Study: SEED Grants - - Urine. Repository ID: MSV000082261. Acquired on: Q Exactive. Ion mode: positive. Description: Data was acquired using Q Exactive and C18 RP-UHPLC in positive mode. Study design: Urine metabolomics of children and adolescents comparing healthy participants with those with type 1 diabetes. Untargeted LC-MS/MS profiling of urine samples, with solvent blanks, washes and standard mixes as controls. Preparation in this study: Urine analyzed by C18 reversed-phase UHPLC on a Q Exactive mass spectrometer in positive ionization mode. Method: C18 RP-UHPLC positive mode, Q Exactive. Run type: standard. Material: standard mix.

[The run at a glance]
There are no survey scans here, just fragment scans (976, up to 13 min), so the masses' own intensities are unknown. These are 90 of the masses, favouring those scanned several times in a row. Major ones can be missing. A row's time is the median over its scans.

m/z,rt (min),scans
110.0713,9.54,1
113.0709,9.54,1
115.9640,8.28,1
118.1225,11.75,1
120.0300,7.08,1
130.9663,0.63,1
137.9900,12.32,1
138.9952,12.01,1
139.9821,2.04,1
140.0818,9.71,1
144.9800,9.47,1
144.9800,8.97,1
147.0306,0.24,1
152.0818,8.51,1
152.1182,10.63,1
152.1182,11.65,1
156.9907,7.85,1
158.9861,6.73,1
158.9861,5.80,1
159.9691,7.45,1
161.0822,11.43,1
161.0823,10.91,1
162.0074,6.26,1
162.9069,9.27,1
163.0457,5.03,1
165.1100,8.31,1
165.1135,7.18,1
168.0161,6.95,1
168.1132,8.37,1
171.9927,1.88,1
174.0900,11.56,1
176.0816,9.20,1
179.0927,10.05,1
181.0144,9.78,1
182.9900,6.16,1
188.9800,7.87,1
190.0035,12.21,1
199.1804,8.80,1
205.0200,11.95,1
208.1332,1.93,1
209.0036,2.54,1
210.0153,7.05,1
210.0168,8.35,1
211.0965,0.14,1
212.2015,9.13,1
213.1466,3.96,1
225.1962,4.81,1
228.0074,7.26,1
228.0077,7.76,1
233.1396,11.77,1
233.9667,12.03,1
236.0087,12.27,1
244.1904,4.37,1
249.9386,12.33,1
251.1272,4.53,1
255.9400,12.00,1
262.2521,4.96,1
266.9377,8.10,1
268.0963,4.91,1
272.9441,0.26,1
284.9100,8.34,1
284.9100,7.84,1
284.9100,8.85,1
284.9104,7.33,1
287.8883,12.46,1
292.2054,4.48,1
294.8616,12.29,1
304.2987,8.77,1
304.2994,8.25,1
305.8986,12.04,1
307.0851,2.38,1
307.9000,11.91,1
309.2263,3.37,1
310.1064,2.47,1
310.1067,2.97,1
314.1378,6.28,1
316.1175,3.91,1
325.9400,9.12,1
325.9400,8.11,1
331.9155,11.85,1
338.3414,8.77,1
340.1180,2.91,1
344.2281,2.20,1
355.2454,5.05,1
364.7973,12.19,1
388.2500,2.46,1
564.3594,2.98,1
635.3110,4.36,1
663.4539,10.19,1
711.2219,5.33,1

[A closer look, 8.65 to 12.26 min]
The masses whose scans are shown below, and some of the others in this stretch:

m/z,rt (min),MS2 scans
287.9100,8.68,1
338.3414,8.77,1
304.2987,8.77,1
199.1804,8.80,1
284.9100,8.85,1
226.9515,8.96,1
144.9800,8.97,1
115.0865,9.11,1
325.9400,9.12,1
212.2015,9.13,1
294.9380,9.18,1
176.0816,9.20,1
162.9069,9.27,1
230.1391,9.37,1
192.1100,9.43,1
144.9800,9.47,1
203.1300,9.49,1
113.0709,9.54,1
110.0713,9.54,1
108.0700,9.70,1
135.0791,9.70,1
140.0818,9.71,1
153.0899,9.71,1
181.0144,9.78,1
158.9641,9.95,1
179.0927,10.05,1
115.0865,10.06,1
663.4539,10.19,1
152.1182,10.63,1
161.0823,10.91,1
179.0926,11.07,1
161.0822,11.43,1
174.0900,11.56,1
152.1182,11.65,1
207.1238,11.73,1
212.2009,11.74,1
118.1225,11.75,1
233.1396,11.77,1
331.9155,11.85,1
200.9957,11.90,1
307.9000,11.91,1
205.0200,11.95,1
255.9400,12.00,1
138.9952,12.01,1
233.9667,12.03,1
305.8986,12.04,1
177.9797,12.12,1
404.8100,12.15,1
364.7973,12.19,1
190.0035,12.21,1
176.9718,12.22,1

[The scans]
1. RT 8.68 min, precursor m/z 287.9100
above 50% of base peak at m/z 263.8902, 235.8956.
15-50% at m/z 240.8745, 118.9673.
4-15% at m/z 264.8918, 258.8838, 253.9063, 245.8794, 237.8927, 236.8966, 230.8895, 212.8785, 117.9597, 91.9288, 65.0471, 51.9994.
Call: Reads as inorganic or metal-containing ion.

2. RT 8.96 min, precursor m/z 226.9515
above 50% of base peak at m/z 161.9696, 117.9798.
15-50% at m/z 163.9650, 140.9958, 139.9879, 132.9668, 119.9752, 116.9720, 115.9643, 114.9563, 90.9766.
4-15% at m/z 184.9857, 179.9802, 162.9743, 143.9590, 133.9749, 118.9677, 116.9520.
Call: Reads as salt cluster ion.

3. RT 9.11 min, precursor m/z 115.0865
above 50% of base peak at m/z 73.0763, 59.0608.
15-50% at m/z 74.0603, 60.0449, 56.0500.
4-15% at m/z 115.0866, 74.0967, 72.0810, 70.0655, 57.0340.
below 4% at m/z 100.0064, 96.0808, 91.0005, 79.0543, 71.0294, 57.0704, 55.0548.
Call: Ion C5H11N2O+, likely [M+H]+ of C5H10N2O; structure open.
Ranked candidates for C5H10N2O [M+H]+:
  N-(1-aminopropylidene)acetamide, CCC(N)=NC(C)=O: 6%
  N-ethanimidoyl-N-methylacetamide, CC(=N)N(C)C(C)=O: 5%
  other: 89%
Peaks:
  m/z 56.0500 C3H6N+ loss of C2H5NO
  m/z 57.0340 C3H5O+ loss of C2H6N2
  m/z 59.0608 C2H7N2+ loss of C3H4O
  m/z 60.0449 C2H6NO+ loss of C3H5N
  m/z 70.0655 C4H8N+ loss of CH3NO
  m/z 72.0810 C4H10N+ loss of HNCO
  m/z 73.0763 C3H9N2+ loss of C2H2O
  m/z 74.0603 C3H8NO+ loss of C2H3N
  m/z 115.0866 precursor

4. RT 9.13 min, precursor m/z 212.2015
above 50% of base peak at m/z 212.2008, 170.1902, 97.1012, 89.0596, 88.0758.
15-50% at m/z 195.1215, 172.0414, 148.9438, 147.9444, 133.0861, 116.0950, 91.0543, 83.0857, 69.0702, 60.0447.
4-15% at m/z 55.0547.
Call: Ion C13H26NO+, likely [M+H]+ of C13H25NO; structure open.
Peaks:
  m/z 55.0547 C4H7+
  m/z 60.0447 C2H6NO+
  m/z 69.0702 C5H9+
  m/z 83.0857 C6H11+
  m/z 88.0758 C4H10NO+
  m/z 91.0543 C7H7+
  m/z 97.1012 C7H13+
  m/z 170.1902 C11H24N+ loss of C2H2O
  m/z 212.2008 precursor

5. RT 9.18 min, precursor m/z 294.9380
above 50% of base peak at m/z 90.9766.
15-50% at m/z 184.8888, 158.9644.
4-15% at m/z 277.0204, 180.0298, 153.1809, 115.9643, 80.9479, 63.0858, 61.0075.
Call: Reads as salt cluster ion.

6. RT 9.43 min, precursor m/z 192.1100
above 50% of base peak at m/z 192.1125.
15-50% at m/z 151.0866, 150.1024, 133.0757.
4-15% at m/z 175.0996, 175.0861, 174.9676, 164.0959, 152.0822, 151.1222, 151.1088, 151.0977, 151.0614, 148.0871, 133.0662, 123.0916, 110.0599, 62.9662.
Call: Formula candidates: C8H15N3NaO+ 0.16. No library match.

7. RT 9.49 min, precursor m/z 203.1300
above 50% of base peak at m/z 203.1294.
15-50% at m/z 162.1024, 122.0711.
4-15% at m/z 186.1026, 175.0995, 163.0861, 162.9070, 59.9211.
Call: Tentative composition C11H15N4+. This spectrum alone may not be enough to confirm it.
Peaks:
  m/z 122.0711 C6H8N3+ loss of C5H7N
  m/z 162.1024 C9H12N3+ loss of C2H3N
  m/z 186.1026 C11H12N3+ loss of NH3
  m/z 203.1294 precursor

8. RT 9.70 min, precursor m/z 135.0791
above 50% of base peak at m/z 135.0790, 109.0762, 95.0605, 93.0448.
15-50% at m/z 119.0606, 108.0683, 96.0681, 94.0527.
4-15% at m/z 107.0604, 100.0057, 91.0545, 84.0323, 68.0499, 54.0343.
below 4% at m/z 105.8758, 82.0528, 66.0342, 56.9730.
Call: Precursor loses HCN to 108.0683. No confident formula. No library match.

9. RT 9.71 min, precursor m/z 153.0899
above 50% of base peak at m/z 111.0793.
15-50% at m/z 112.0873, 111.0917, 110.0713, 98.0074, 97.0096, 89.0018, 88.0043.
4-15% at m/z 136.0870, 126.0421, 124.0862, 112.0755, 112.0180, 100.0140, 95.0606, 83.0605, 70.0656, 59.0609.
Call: Precursor loses C2H2O to 111.0793. No confident formula. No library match.

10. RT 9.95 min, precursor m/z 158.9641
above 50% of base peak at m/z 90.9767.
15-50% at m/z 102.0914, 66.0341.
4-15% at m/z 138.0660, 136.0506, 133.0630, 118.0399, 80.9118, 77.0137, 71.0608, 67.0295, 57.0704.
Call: No confident formula. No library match.

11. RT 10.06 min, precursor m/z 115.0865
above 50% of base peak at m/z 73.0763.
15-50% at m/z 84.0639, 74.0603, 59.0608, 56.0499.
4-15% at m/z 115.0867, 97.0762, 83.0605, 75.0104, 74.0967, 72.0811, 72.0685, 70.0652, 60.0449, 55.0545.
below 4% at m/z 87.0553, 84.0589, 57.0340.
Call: Ion C5H11N2O+, likely [M+H]+ of C5H10N2O; structure open.
Peaks:
  m/z 55.0545 C4H7+ loss of CH4N2O
  m/z 56.0499 C3H6N+ loss of C2H5NO
  m/z 59.0608 C2H7N2+ loss of C3H4O
  m/z 60.0449 C2H6NO+ loss of C3H5N
  m/z 70.0652 C4H8N+ loss of CH3NO
  m/z 72.0811 C4H10N+ loss of HNCO
  m/z 73.0763 C3H9N2+ loss of C2H2O
  m/z 74.0603 C3H8NO+ loss of C2H3N
  m/z 83.0605 C4H7N2+ loss of CH4O
  m/z 97.0762 C5H9N2+ loss of H2O
  m/z 115.0867 precursor

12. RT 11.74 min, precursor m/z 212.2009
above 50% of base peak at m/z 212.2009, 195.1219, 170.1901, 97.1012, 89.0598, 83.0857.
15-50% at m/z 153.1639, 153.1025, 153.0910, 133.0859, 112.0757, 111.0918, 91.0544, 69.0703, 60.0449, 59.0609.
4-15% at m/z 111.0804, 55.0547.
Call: The ion is C13H26NO+.
Ranked candidates for C13H25NO [M+H]+:
  N-Ethyl-4-menthane-3-carboxamide, CCNC(=O)C1CC(C)CCC1C(C)C: 25%
  other: 75%
Peaks:
  m/z 55.0547 C4H7+
  m/z 60.0449 C2H6NO+
  m/z 69.0703 C5H9+
  m/z 83.0857 C6H11+
  m/z 91.0544 C7H7+
  m/z 97.1012 C7H13+
  m/z 111.0804 C7H11O+
  m/z 112.0757 C6H10NO+
  m/z 153.1639 C11H21+ loss of C2H5NO
  m/z 170.1901 C11H24N+ loss of C2H2O
  m/z 212.2009 precursor

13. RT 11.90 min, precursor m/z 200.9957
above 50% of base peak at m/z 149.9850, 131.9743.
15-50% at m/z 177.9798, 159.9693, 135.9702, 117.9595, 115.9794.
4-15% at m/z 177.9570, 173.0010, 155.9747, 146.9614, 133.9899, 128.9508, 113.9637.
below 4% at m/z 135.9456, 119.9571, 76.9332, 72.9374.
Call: Reads as inorganic or metal-containing ion.

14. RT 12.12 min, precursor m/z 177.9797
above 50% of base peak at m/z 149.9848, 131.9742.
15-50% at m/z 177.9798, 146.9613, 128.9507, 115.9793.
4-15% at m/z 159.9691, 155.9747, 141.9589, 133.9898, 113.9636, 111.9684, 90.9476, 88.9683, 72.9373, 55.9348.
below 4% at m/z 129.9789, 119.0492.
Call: Reads as inorganic or metal-containing ion.

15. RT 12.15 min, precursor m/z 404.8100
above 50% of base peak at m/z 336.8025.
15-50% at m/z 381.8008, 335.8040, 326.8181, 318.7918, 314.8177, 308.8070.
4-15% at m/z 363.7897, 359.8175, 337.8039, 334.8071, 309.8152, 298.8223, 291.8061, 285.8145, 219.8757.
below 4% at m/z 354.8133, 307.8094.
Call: Reads as inorganic or metal-containing ion.

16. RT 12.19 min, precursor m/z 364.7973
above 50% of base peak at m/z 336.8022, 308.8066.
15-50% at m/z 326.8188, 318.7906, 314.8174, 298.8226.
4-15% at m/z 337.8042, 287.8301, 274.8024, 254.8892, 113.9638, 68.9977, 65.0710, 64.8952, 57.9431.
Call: Reads as inorganic or metal-containing ion.

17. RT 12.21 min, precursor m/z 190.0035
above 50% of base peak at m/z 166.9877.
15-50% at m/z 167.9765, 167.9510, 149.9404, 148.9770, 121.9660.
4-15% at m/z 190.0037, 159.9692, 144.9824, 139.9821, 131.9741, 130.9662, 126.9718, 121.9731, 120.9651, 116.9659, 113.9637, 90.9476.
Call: Reads as inorganic or metal-containing ion.

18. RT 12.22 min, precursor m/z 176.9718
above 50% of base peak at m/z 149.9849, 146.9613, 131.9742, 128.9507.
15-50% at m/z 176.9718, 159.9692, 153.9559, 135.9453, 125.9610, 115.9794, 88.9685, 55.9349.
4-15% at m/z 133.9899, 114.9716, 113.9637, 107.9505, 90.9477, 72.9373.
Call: Reads as inorganic or metal-containing ion.

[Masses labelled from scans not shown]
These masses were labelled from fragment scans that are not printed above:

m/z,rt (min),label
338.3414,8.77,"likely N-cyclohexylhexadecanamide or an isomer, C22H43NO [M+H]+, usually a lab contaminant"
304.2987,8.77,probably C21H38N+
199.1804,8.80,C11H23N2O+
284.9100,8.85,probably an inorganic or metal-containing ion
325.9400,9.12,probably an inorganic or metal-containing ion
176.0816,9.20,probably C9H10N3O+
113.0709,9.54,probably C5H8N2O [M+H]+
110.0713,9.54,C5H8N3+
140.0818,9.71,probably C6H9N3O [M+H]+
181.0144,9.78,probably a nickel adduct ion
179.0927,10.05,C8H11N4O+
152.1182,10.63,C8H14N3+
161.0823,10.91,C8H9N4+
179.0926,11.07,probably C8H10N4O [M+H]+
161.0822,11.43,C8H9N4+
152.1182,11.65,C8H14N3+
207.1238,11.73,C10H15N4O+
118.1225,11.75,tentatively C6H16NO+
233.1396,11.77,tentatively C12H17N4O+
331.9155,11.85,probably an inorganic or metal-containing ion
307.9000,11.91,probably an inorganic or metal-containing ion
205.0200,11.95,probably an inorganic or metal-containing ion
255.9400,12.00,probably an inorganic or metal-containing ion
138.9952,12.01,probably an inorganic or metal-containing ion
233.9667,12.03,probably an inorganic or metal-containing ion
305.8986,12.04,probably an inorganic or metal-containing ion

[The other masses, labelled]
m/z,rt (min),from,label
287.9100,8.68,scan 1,probably an inorganic or metal-containing ion
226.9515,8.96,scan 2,probably a salt cluster ion
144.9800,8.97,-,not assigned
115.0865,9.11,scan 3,probably C5H10N2O [M+H]+
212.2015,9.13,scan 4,probably C13H25NO [M+H]+
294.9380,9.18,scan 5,probably a salt cluster ion
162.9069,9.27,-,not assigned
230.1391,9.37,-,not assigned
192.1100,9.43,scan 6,not assigned
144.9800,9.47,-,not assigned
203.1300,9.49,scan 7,tentatively C11H15N4+
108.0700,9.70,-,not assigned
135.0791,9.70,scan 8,not assigned
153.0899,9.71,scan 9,not assigned
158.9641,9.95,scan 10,not assigned
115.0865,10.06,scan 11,probably C5H10N2O [M+H]+
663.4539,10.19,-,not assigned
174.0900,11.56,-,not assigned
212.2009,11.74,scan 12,C13H26NO+
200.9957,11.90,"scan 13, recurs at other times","probably an inorganic or metal-containing ion (perhaps background, or a peak's tail)"
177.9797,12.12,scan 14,probably an inorganic or metal-containing ion
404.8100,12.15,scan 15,probably an inorganic or metal-containing ion
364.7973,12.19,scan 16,probably an inorganic or metal-containing ion
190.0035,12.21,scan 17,probably an inorganic or metal-containing ion
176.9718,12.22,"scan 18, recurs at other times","probably an inorganic or metal-containing ion (perhaps background, or a peak's tail)"